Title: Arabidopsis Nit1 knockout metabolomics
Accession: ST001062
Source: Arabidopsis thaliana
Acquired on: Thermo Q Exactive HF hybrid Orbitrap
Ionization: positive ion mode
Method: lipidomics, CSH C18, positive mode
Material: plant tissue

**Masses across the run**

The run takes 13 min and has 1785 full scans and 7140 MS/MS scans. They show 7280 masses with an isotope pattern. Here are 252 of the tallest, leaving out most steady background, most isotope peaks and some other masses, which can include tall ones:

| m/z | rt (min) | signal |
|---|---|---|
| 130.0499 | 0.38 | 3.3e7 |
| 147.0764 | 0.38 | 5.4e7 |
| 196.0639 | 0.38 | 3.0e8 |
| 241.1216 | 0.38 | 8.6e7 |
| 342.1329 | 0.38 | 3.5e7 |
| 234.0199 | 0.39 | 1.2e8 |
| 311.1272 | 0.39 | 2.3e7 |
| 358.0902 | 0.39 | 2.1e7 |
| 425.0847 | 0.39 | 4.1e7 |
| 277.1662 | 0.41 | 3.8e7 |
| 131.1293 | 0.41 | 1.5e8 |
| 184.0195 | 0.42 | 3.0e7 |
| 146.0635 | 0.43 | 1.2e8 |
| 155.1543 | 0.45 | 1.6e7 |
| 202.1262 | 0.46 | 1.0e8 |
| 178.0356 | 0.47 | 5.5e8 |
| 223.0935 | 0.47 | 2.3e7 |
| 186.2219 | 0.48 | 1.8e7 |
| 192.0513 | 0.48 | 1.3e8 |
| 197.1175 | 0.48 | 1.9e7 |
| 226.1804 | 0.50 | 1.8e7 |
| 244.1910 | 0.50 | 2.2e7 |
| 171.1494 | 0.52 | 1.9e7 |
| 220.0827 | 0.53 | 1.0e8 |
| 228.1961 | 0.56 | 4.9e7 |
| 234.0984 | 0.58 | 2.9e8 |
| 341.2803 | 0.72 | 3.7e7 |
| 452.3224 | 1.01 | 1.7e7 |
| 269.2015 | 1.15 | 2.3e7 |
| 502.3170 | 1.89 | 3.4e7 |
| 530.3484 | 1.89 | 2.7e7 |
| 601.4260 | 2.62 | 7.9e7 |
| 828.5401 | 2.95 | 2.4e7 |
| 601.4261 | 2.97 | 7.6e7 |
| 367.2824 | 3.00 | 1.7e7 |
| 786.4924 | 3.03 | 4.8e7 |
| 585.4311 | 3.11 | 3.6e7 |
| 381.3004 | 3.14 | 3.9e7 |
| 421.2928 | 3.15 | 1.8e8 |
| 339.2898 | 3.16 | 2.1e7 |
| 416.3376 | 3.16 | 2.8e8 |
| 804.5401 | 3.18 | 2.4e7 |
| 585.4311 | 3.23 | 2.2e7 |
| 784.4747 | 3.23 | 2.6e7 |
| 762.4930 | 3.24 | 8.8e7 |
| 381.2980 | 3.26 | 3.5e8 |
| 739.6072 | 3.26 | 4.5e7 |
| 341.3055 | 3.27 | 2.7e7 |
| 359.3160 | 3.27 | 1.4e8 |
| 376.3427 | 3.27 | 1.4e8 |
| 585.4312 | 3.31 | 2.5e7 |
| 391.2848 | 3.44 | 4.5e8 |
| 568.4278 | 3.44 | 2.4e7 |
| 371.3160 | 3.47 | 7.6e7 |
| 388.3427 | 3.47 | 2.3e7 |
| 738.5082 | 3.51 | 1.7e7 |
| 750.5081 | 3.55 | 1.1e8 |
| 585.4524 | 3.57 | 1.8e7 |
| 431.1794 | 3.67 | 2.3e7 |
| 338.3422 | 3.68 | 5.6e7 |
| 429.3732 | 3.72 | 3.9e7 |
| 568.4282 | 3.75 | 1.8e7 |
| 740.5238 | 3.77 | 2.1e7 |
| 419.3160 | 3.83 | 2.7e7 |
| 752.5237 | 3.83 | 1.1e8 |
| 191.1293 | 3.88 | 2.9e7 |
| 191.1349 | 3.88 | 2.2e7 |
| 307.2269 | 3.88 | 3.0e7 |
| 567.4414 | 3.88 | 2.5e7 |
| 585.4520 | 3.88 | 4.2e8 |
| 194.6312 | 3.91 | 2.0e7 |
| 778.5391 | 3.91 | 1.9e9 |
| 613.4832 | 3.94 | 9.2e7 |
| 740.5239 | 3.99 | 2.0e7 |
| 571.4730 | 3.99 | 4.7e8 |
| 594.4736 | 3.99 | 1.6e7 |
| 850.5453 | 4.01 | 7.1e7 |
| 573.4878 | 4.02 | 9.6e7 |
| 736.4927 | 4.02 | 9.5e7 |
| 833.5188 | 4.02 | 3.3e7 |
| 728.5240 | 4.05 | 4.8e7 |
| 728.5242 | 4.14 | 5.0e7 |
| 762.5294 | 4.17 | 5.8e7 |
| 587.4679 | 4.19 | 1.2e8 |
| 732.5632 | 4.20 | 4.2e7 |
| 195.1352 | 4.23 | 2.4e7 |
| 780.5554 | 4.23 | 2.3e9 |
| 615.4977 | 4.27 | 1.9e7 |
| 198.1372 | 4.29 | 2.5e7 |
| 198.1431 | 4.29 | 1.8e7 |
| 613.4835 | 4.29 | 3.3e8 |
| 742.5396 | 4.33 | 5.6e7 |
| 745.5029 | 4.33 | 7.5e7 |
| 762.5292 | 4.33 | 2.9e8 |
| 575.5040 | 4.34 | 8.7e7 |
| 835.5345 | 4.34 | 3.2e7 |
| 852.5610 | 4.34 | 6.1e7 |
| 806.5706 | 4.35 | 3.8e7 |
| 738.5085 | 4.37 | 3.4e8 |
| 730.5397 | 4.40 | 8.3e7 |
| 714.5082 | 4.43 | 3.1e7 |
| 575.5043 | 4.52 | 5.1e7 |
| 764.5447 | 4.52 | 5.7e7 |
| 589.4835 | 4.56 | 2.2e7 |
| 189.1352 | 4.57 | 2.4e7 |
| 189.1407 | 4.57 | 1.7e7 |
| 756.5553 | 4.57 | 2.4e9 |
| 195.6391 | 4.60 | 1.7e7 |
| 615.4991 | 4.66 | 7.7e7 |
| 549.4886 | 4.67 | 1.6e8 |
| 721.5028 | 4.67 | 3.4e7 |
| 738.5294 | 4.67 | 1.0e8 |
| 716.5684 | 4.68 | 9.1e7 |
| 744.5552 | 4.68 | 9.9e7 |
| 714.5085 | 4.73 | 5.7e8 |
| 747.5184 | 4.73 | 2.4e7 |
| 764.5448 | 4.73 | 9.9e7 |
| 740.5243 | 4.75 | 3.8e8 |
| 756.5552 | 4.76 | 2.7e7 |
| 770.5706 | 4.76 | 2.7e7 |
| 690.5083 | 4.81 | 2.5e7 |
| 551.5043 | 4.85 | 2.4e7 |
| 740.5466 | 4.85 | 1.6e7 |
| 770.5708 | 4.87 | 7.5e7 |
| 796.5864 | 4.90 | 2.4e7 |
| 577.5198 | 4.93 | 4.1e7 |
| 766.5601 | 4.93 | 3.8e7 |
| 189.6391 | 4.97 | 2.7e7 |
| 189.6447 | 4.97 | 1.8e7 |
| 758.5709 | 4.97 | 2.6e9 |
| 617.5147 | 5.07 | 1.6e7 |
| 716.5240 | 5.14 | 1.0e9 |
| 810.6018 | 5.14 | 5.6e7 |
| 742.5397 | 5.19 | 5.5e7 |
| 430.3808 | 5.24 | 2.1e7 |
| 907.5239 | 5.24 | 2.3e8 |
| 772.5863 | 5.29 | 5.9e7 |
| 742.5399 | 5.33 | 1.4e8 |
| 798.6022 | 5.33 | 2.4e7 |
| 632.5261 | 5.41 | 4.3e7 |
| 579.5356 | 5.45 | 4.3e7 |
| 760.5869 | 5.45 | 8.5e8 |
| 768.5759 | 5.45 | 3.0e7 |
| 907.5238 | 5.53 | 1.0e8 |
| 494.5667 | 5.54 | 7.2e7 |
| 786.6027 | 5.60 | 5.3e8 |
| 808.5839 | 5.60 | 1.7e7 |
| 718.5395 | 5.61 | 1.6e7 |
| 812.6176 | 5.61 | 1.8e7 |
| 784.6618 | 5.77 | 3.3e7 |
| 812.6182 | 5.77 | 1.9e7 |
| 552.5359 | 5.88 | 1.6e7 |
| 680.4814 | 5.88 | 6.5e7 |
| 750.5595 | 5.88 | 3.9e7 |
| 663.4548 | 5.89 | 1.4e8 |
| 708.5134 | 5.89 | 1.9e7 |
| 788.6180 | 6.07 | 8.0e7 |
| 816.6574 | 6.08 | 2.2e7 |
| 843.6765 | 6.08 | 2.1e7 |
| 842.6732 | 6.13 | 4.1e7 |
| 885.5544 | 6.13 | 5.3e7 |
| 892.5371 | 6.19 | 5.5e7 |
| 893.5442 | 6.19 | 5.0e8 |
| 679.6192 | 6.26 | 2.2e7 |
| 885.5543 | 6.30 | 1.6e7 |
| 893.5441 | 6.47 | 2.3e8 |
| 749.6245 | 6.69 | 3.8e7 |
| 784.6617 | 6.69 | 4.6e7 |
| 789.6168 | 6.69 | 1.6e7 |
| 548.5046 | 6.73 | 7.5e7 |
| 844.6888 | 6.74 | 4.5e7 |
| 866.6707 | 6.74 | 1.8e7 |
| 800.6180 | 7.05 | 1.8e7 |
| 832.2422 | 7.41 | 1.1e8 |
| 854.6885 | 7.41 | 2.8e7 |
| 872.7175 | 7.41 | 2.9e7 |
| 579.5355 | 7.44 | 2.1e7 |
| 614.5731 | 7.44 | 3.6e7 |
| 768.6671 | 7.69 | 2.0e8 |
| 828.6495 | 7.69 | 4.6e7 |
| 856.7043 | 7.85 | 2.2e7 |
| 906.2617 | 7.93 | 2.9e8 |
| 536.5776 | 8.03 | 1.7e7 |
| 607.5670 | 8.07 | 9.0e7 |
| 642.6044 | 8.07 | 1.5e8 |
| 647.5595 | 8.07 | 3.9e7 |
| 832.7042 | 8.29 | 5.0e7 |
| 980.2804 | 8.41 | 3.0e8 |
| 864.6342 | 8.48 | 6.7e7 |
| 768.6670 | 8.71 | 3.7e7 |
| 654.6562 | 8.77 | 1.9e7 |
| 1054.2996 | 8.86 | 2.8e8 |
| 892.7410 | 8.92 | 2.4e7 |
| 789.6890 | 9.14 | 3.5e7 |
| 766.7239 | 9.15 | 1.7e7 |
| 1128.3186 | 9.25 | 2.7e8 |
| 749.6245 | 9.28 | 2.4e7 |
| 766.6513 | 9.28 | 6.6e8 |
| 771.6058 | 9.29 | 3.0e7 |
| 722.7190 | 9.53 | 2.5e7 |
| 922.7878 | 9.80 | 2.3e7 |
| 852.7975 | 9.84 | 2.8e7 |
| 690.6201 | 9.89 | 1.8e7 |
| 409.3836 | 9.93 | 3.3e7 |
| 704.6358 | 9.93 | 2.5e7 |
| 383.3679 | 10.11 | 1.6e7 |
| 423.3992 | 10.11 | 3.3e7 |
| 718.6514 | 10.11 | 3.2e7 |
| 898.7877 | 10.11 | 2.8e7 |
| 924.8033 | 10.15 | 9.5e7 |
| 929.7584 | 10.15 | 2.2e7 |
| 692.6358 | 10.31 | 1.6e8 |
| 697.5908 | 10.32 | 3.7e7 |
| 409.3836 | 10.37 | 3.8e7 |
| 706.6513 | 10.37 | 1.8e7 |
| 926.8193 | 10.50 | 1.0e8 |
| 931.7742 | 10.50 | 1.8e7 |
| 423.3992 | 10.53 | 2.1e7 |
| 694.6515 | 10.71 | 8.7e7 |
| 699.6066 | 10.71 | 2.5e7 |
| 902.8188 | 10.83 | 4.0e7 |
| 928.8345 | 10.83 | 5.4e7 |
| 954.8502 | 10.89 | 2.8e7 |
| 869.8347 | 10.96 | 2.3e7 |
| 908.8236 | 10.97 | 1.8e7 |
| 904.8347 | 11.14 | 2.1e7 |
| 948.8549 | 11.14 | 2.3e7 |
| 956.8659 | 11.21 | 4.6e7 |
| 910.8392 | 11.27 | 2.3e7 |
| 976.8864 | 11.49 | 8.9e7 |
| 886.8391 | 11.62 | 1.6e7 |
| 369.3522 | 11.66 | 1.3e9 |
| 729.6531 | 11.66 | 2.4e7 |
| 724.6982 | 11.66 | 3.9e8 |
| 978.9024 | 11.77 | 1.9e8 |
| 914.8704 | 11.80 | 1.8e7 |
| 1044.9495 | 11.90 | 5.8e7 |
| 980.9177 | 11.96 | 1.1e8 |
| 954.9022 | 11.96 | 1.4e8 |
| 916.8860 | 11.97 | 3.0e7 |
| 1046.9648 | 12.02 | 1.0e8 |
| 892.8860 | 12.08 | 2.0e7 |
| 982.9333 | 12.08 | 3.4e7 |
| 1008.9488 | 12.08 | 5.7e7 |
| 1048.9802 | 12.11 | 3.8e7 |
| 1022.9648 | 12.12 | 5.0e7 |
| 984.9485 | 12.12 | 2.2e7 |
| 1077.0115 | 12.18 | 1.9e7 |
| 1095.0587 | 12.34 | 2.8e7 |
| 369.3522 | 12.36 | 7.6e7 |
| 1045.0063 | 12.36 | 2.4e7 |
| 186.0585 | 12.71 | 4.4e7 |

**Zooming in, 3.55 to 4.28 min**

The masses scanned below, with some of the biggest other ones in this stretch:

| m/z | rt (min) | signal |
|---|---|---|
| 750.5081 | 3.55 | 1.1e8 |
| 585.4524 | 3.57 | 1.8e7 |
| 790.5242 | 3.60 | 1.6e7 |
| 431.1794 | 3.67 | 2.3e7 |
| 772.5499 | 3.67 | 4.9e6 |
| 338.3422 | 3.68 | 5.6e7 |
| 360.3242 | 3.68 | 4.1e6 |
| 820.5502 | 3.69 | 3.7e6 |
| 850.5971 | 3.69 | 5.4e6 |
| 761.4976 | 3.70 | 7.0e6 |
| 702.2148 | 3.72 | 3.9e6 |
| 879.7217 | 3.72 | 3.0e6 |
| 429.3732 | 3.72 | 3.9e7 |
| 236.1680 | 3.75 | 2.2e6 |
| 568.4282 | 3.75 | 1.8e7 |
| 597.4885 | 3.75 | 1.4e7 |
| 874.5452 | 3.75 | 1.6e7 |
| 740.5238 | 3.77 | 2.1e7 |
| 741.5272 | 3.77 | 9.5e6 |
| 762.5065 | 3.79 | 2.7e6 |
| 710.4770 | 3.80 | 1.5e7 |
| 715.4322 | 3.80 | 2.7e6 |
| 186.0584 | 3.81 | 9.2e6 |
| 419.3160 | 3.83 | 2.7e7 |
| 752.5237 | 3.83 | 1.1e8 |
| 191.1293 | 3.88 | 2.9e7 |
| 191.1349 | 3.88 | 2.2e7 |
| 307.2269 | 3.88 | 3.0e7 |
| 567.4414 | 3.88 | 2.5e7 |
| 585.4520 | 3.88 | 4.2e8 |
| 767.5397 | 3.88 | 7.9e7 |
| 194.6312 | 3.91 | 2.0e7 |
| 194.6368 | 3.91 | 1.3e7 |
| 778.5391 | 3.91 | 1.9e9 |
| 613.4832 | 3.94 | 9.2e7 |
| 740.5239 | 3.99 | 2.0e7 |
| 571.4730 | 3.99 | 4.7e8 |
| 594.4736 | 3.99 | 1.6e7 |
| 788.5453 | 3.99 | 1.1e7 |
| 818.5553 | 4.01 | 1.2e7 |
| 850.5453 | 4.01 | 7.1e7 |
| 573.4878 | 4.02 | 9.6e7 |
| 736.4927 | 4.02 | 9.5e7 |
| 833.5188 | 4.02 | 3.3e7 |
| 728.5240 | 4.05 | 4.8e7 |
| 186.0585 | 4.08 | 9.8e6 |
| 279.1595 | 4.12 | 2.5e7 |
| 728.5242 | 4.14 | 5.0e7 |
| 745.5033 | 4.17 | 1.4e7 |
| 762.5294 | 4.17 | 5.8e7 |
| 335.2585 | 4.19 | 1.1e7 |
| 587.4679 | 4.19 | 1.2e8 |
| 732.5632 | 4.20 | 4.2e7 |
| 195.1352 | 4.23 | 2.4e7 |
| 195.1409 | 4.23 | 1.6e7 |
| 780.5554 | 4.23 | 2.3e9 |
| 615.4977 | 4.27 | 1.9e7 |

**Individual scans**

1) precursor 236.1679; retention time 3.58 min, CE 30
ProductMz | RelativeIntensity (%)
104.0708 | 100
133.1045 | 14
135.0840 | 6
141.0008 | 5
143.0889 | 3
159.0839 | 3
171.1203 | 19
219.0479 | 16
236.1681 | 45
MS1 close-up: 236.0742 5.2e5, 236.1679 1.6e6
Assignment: Candidate ion formulas, none certain: C11H26NO2S+, score 0.68. If C11H26NO2S+: fragments: 171.1203 C10H19S+, 135.0840 C6H15OS+, 133.1045 C7H17S+, 104.0708 C4H10NO2+.

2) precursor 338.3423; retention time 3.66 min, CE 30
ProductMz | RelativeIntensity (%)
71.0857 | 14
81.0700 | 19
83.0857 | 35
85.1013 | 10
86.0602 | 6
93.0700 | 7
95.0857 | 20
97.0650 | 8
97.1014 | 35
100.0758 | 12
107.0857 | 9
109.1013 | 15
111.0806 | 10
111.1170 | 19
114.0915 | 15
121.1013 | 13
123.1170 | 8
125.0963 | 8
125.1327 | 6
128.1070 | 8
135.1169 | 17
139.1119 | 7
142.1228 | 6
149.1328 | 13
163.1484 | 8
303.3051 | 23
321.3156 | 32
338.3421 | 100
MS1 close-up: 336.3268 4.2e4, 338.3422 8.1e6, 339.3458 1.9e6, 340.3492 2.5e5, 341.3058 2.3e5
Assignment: FA 22:1 amide, C22H43NO, [M+H]+ (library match). Class: fatty acid amide.
Peaks:
- 338.3421 C22H44NO+ precursor
- 321.3156 C22H41O+ (loss of NH3)
- 303.3051 C22H39+ (loss of H2O + NH3)
- 163.1484 C12H19+
- 149.1328 C11H17+
- 142.1228 C8H16NO+ (loss of C14H28)
- 139.1119 C9H15O+ (loss of C13H29N)
- 135.1169 C10H15+
- 128.1070 C7H14NO+
- 125.1327 C9H17+
- 125.0963 C8H13O+
- 123.1170 C9H15+
- 114.0915 C6H12NO+
- 111.1170 C8H15+
- 111.0806 C7H11O+
- 109.1013 C8H13+
- 107.0857 C8H11+
- 100.0758 C5H10NO+
- 97.1014 C7H13+
- 97.0650 C6H9O+
- 95.0857 C7H11+
- 93.0700 C7H9+
- 86.0602 C4H8NO+
- 85.1013 C6H13+
- 83.0857 C6H11+
- 81.0700 C6H9+
- 71.0857 C5H11+

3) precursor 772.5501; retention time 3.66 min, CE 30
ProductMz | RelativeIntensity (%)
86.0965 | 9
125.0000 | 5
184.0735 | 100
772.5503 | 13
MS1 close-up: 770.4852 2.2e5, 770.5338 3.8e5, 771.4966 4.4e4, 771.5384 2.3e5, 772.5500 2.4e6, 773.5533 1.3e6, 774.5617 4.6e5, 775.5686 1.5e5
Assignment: Likely the lipid PC 34:3;O (C42H78NO9P, [M+H]+).
Peaks:
- 772.5503 C42H79NO9P+ precursor
- 184.0735 C5H15NO4P+
- 125.0000 C2H6O4P+
- 86.0965 C5H12N+

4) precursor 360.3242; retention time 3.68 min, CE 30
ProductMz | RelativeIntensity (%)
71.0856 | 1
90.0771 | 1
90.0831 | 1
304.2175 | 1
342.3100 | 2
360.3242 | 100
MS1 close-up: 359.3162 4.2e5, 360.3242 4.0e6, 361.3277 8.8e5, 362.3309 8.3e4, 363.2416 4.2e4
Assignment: Elutes with scan 2, and together they fit one molecule, C22H43NO, as [M+H]+ there and [M+Na]+ here. That would make the ion C22H43NNaO+.

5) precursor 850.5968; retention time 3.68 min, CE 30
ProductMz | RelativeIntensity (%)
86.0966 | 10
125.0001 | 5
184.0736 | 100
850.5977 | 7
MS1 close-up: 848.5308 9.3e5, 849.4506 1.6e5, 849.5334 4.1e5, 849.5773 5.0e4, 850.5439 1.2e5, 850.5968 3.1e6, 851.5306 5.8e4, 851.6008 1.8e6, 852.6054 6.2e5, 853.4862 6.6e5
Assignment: C48H85NO9P+; most likely C48H84NO9P as [M+H]+. No structure assigned. Class: Glycerophospholipids.
Peaks:
- 850.5977 C48H85NO9P+ precursor
- 184.0736 C5H15NO4P+
- 125.0001 C2H6O4P+
- 86.0966 C5H12N+

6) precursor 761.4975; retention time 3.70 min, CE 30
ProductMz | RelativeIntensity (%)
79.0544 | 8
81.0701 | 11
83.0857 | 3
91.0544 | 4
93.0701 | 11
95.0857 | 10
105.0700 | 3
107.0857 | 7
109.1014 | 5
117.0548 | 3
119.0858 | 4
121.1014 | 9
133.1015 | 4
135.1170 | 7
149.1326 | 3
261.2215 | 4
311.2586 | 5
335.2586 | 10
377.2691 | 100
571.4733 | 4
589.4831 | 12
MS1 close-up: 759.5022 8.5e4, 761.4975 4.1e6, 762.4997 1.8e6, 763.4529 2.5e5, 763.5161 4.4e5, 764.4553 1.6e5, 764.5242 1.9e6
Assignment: Tentative composition C40H74O11P+.
Peaks:
- 589.4831 C37H65O5+ (loss of C3H9O6P)
- 377.2691 C23H37O4+
- 335.2586 C21H35O3+
- 311.2586 C19H35O3+
- 261.2215 C18H29O+
- 135.1170 C10H15+
- 119.0858 C9H11+
- 109.1014 C8H13+
- 107.0857 C8H11+
- 95.0857 C7H11+
- 93.0701 C7H9+
- 81.0701 C6H9+
- 79.0544 C6H7+

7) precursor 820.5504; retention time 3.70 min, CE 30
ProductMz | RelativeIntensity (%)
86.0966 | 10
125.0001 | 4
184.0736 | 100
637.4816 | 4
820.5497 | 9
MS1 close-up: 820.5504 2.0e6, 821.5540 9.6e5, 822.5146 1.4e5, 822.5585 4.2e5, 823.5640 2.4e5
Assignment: Likely the lipid PC 38:7;O (C46H78NO9P, [M+H]+).
Peaks:
- 820.5497 C46H79NO9P+ precursor
- 637.4816 C34H70O8P+ (loss of C12H9NO)
- 184.0736 C5H15NO4P+
- 125.0001 C2H6O4P+
- 86.0966 C5H12N+

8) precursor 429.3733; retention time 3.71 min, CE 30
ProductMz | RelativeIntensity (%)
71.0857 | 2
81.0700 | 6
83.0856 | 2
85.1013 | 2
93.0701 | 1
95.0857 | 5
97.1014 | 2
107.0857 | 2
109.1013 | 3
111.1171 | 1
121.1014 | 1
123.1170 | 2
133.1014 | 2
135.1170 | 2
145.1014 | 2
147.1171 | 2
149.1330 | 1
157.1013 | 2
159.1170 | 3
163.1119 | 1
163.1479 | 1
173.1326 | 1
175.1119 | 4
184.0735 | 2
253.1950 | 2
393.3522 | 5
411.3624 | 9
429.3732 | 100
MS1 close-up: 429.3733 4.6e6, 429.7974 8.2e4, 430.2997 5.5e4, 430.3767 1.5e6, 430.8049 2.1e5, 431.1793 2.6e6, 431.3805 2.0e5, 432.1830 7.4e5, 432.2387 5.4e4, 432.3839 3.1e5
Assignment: [M+H]+ of C29H48O2; a weak lead is CCC(CCC(C)C1CCC2C3C(=O)C=C4CC(O)CCC4(C)C3CCC12C)C(C)C or something close to it. Class: Steroids and steroid derivatives.
Candidates for C29H48O2 [M+H]+, with the chance of each:
- CCC(CCC(C)C1CCC2C3C(=O)C=C4CC(O)CCC4(C)C3CCC12C)C(C)C (0.24)
- 6alpha-hydroxystigmast-4-en-3-one, CCC(CCC(C)C1CCC2C3CC(O)C4=CC(=O)CCC4(C)C3CCC12C)C(C)C (0.10)
- CCC(CCC(C)C1CCC2C3C(C=O)=C4CC(O)CCC4(C)C3CCC12C)C(C)C (0.05)
- not listed (0.61)
Peaks:
- 429.3732 C29H49O2+ precursor
- 411.3624 C29H47O+ (loss of H2O)
- 393.3522 C29H45+ (loss of 2 H2O)
- 175.1119 C12H15O+
- 173.1326 C13H17+
- 163.1479 C12H19+
- 163.1119 C11H15O+
- 159.1170 C12H15+
- 157.1013 C12H13+
- 149.1330 C11H17+
- 147.1171 C11H15+
- 145.1014 C11H13+
- 135.1170 C10H15+
- 133.1014 C10H13+
- 123.1170 C9H15+
- 111.1171 C8H15+
- 109.1013 C8H13+
- 107.0857 C8H11+
- 97.1014 C7H13+
- 95.0857 C7H11+
- 93.0701 C7H9+
- 85.1013 C6H13+
- 83.0856 C6H11+
- 81.0700 C6H9+
- 71.0857 C5H11+

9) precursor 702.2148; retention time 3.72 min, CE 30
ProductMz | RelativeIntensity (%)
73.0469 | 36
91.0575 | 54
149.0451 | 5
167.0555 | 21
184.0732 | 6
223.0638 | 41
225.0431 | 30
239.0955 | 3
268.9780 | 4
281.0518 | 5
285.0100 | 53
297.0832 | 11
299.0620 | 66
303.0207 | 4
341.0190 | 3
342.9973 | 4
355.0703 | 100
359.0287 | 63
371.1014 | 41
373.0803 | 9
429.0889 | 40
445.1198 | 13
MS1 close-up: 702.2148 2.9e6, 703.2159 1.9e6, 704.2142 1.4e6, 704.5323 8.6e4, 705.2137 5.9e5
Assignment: Reads as siloxane background ion.

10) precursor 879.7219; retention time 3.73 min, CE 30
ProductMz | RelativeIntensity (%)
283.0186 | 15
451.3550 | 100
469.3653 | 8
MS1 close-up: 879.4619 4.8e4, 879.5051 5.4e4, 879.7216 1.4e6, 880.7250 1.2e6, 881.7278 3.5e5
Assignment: Appears at about the same time as scan 8, and the two masses fit one molecule, C29H48O2, as [M+H]+ there and [2M+Na]+ here. The ion is then C58H96NaO4+.
Peaks:
- 469.3653 C29H50NaO3+
- 451.3550 C29H48NaO2+

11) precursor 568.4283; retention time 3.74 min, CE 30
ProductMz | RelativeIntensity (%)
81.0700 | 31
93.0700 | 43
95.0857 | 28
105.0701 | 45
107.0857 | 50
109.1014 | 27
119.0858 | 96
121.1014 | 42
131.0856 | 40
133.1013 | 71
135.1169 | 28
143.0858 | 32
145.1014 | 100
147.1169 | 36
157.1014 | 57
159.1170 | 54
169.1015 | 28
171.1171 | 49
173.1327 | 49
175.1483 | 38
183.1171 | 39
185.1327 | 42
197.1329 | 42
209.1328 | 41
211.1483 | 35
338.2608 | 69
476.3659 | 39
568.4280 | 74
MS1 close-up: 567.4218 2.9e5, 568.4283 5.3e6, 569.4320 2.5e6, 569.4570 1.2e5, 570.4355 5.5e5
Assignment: Small ions: 173.1327 C13H17+, 171.1171 C13H15+, 169.1015 C13H13+, 159.1170 C12H15+, 157.1014 C12H13+, 147.1169 C11H15+, 145.1014 C11H13+, 143.0858 C11H11+, 135.1169 C10H15+, 133.1013 C10H13+, 131.0856 C10H11+, 119.0858 C9H11+, 109.1014 C8H13+, 107.0857 C8H11+, 105.0701 C8H9+, 95.0857 C7H11+, 93.0700 C7H9+, 81.0700 C6H9+. Candidate ion formulas, none certain: C36H59NO2P+, score 0.32.

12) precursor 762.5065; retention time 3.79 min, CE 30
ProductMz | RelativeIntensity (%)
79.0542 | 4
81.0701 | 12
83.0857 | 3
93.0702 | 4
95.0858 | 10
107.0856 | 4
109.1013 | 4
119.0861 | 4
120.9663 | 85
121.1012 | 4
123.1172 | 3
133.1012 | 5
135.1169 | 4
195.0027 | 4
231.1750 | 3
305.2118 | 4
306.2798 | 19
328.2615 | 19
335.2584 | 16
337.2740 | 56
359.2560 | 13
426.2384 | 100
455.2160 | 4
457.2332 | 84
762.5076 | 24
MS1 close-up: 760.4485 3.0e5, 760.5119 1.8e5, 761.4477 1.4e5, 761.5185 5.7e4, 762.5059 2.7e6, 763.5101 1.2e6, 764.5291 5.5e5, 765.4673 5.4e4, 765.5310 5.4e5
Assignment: [M+Na]+ of C41H74NO8P; a weak lead is LNAPE 18:2/N-18:2, CCCCCC=CCC=CCCCCCCCC(=O)NCCOP(=O)(O)OCC(O)COC(=O)CCCCCCCC=CCC=CCCCCC or something close to it.
Peaks:
- 762.5076 C41H74NNaO8P+ precursor
- 457.2332 C21H39NaO7P+
- 426.2384 C20H38NNaO5P+
- 359.2560 C21H36NaO3+
- 337.2740 C21H37O3+
- 335.2584 C21H35O3+
- 328.2615 C20H35NNaO+
- 306.2798 C20H36NO+
- 305.2118 C19H29O3+
- 195.0027 C3H9NaO6P+
- 133.1012 C10H13+
- 109.1013 C8H13+
- 107.0856 C8H11+
- 95.0858 C7H11+
- 93.0702 C7H9+
- 81.0701 C6H9+

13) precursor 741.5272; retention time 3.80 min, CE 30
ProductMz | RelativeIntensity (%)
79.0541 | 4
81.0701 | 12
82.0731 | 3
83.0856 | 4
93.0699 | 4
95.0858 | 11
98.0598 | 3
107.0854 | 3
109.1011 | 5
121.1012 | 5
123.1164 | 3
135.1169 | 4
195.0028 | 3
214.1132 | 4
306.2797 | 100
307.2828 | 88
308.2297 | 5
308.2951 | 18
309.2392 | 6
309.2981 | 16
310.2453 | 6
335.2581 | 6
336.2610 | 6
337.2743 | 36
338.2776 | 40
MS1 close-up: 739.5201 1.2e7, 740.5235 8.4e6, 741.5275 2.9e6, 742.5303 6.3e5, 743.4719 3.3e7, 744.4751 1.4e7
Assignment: [M+H]+ of C41H74NO8P; a weak lead is LNAPE 18:2/N-18:2, CCCCCC=CCC=CCCCCCCCC(=O)NCCOP(=O)(O)OCC(O)COC(=O)CCCCCCCC=CCC=CCCCCC or something close to it. Class: Glycerophospholipids. What was isolated is the M+1 isotope of that ion.

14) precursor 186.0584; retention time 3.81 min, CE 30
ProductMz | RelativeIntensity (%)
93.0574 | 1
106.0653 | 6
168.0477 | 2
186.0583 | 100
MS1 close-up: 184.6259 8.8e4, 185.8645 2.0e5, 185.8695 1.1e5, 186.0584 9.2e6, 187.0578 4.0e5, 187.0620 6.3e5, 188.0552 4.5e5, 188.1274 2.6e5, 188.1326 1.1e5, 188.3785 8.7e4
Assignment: Tentative composition C8H12NO2S+. This spectrum alone may not be enough to confirm it.
Peaks:
- 186.0583 C8H12NO2S+ precursor
- 168.0477 C8H10NOS+ (loss of H2O)
- 106.0653 C7H8N+ (loss of CH4O2S)
- 93.0574 C6H7N+•

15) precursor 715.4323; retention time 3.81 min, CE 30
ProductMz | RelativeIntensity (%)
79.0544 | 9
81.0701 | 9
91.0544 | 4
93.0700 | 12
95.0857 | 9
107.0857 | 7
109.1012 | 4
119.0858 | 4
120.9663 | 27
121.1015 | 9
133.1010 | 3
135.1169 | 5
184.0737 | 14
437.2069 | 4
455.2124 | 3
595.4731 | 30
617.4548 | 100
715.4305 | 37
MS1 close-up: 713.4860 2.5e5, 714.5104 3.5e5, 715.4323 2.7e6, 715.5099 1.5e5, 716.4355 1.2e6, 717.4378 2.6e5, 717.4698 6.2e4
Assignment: Likely the lipid PA 36:6 (C39H65O8P, [M+Na]+).
Peaks:
- 715.4305 C39H65NaO8P+ precursor
- 617.4548 C39H62NaO4+ (loss of H3PO4)
- 437.2069 C21H35NaO6P+
- 135.1169 C10H15+
- 107.0857 C8H11+
- 95.0857 C7H11+
- 93.0700 C7H9+
- 91.0544 C7H7+
- 81.0701 C6H9+
- 79.0544 C6H7+

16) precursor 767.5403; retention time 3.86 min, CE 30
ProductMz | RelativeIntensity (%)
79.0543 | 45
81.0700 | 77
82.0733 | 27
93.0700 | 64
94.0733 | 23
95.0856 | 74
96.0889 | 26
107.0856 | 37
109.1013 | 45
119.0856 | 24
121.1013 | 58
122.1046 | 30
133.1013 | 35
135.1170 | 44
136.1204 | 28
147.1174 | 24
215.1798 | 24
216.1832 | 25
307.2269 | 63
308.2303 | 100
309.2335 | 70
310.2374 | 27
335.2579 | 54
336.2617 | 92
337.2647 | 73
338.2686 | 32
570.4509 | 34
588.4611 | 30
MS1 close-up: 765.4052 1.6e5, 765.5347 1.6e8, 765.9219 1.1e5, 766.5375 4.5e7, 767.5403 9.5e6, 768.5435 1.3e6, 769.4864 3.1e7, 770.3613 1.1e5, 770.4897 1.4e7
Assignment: Small ions: 147.1174 C11H15+, 135.1170 C10H15+, 133.1013 C10H13+, 119.0856 C9H11+, 109.1013 C8H13+, 107.0856 C8H11+, 95.0856 C7H11+, 93.0700 C7H9+, 81.0700 C6H9+, 79.0543 C6H7+.

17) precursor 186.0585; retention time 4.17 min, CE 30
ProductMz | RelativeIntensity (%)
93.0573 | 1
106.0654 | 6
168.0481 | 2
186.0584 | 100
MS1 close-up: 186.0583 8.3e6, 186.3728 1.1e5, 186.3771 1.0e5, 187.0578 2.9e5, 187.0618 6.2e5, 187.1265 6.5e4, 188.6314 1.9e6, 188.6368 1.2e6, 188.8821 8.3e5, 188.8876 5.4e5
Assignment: Tentative composition C8H12NO2S+. This spectrum alone may not be enough to confirm it.
Peaks:
- 186.0584 C8H12NO2S+ precursor
- 168.0481 C8H10NOS+ (loss of H2O)
- 106.0654 C7H8N+ (loss of CH4O2S)
- 93.0573 C6H7N+•

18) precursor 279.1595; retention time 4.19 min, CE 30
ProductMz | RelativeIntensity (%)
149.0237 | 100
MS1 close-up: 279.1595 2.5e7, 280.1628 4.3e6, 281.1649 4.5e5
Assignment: [M+H]+ of C16H22O4; a weak lead is Dibutyl phthalate, CCCCOC(=O)c1ccccc1C(=O)OCCCC or something close to it. Class: Benzene and substituted derivatives.
Candidates for C16H22O4 [M+H]+, with the chance of each:
- Dibutyl phthalate, CCCCOC(=O)c1ccccc1C(=O)OCCCC (0.44)
- Diisobutyl phthalate, CC(C)COC(=O)c1ccccc1C(=O)OCC(C)C (0.06)
- Octyl hydrogen phthalate, CCCCCCCCOC(=O)c1ccccc1C(=O)O (0.05)
- MEHP, CCCCC(CC)COC(=O)c1ccccc1C(=O)O (0.03)
- not listed (0.42)
Peaks:
- 149.0237 C8H5O3+ (loss of C8H18O)

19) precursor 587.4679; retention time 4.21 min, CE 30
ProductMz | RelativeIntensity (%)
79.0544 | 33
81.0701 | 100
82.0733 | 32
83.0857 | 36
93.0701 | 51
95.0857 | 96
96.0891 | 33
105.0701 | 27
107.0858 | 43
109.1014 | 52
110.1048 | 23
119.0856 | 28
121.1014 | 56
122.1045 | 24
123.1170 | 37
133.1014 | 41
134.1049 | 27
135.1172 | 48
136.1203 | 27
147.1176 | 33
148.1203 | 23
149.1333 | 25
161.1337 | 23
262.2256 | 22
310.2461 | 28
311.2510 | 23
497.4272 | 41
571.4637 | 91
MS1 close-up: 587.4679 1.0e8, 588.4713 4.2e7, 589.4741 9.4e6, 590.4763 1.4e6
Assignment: Tentative composition C37H63O5+.
Peaks:
- 161.1337 C12H17+
- 149.1333 C11H17+
- 147.1176 C11H15+
- 135.1172 C10H15+
- 133.1014 C10H13+
- 123.1170 C9H15+
- 119.0856 C9H11+
- 109.1014 C8H13+
- 107.0858 C8H11+
- 105.0701 C8H9+
- 95.0857 C7H11+
- 93.0701 C7H9+
- 83.0857 C6H11+
- 81.0701 C6H9+
- 79.0544 C6H7+

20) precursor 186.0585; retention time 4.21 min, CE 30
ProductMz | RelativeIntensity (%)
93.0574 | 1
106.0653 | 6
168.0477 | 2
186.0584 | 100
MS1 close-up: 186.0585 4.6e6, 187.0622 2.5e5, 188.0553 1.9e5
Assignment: Tentative composition C8H12NO2S+. This spectrum alone may not be enough to confirm it.
Peaks:
- 186.0584 C8H12NO2S+ precursor
- 168.0477 C8H10NOS+ (loss of H2O)
- 106.0653 C7H8N+ (loss of CH4O2S)
- 93.0574 C6H7N+•

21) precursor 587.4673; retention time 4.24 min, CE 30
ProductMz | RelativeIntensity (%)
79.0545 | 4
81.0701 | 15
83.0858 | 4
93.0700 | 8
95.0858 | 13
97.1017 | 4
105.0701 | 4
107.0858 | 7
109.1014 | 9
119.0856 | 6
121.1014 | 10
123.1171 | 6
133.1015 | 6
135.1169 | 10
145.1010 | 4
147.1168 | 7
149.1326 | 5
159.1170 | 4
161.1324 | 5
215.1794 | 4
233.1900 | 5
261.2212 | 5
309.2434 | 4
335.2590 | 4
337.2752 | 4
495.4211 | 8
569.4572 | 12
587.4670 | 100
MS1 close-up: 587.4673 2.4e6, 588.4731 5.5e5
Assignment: Tentative composition C37H63O5+. Class: Glycerolipids.
Peaks:
- 587.4670 C37H63O5+ precursor
- 569.4572 C37H61O4+ (loss of H2O)
- 495.4211 C34H55O2+ (loss of C3H8O3)
- 337.2752 C21H37O3+
- 335.2590 C21H35O3+
- 309.2434 C19H33O3+
- 261.2212 C18H29O+
- 233.1900 C16H25O+
- 215.1794 C16H23+
- 161.1324 C12H17+
- 159.1170 C12H15+
- 149.1326 C11H17+
- 147.1168 C11H15+
- 145.1010 C11H13+
- 135.1169 C10H15+
- 133.1015 C10H13+
- 123.1171 C9H15+
- 119.0856 C9H11+
- 109.1014 C8H13+
- 107.0858 C8H11+
- 105.0701 C8H9+
- 97.1017 C7H13+
- 95.0858 C7H11+
- 93.0700 C7H9+
- 83.0858 C6H11+
- 81.0701 C6H9+
- 79.0545 C6H7+

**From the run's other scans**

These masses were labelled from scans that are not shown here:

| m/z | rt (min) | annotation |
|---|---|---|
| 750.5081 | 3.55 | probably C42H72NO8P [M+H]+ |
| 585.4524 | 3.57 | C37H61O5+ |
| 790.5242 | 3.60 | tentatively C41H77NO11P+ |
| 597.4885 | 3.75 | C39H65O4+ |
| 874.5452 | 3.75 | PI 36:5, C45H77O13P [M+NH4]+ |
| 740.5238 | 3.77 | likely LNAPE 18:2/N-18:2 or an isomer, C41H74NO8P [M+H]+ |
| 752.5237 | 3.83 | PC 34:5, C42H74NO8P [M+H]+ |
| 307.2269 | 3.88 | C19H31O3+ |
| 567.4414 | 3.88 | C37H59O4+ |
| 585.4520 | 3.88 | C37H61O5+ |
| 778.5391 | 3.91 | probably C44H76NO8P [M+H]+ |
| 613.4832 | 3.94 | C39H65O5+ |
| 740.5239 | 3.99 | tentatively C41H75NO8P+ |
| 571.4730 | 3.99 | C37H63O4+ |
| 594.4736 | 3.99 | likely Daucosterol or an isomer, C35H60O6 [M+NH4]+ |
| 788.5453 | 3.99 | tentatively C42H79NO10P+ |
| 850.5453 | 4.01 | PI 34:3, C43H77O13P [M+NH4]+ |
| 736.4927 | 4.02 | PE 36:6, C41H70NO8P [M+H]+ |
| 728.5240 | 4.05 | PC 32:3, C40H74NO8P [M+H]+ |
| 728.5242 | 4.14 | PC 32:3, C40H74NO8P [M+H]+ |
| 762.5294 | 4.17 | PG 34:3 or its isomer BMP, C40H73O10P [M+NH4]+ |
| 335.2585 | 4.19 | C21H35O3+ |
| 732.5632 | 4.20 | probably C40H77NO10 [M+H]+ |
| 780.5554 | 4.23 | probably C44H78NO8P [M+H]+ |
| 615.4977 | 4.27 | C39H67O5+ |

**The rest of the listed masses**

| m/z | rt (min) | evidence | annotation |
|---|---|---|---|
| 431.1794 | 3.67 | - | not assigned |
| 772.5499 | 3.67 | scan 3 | likely PC 34:3;O, C42H78NO9P [M+H]+ |
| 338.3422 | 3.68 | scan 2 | putatively FA 22:1 amide, C22H43NO [M+H]+, usually a lab contaminant |
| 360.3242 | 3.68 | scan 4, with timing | probably [M+Na]+ of the molecule that gives 338.3422 (putatively FA 22:1 amide), usually a lab contaminant |
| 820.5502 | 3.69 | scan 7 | likely PC 38:7;O, C46H78NO9P [M+H]+ |
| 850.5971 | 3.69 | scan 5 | probably C48H84NO9P [M+H]+ |
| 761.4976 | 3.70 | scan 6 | tentatively C40H74O11P+ |
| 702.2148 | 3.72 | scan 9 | probably a siloxane background ion |
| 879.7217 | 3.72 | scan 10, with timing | probably [2M+Na]+ of the molecule that gives 429.3732 (C29H48O2) |
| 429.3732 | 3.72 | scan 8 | tentatively CCC(CCC(C)C1CCC2C3C(=O)C=C4CC(O)CCC4(C)C3CCC12C)C(C)C or an isomer, C29H48O2 [M+H]+ |
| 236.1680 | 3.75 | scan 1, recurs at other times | not assigned (perhaps background, or a peak's tail) |
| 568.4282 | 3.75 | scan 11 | not assigned |
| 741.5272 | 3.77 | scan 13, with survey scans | probably an isotope peak of 740.5238 |
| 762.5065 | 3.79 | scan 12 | tentatively LNAPE 18:2/N-18:2 or an isomer, C41H74NO8P [M+Na]+ |
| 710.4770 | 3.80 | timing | probably [M+NH4]+ of the molecule that gives 715.4322 (likely PA 36:6) |
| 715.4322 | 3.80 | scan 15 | likely PA 36:6, C39H65O8P [M+Na]+ |
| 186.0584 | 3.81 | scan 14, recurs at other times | tentatively C8H12NO2S+ (perhaps background, or a peak's tail) |
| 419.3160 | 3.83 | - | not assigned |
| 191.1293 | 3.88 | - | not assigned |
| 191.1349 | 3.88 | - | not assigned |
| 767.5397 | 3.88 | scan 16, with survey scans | probably an isotope peak of 764.5322 |
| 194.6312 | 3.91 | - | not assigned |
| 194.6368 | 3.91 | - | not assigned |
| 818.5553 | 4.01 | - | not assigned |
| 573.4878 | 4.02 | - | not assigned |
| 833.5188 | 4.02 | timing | probably [M+H]+ of the molecule that gives 850.5453 (PI 34:3) |
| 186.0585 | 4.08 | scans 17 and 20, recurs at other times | tentatively C8H12NO2S+ (perhaps background, or a peak's tail) |
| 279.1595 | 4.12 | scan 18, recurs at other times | tentatively Dibutyl phthalate or an isomer, C16H22O4 [M+H]+, usually a lab contaminant (perhaps background, or a peak's tail) |
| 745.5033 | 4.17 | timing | probably [M+H]+ of the molecule that gives 762.5294 (PG 34:3 or its isomer BMP) |
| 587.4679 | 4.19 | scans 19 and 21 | tentatively C37H63O5+ |
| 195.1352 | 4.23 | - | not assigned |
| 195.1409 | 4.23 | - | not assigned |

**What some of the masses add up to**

- At 3.68 min, 2 masses probably come from one molecule, putatively FA 22:1 amide (C22H43NO), usually a lab contaminant: 338.3422 [M+H]+ and 360.3242 [M+Na]+.
- At 3.72 min, 2 masses probably come from one molecule, tentatively CCC(CCC(C)C1CCC2C3C(=O)C=C4CC(O)CCC4(C)C3CCC12C)C(C)C or an isomer (C29H48O2): 429.3732 [M+H]+ and 879.7217 [2M+Na]+.
- At 3.80 min, 2 masses probably come from one molecule, likely PA 36:6 (C39H65O8P): 715.4322 [M+Na]+ and 710.4770 [M+NH4]+.
- At 4.01 min, 2 masses probably come from one molecule, PI 34:3 (C43H77O13P): 850.5453 [M+NH4]+ and 833.5188 [M+H]+.
- At 4.17 min, 2 masses probably come from one molecule, PG 34:3 or its isomer BMP (C40H73O10P): 762.5294 [M+NH4]+ and 745.5033 [M+H]+.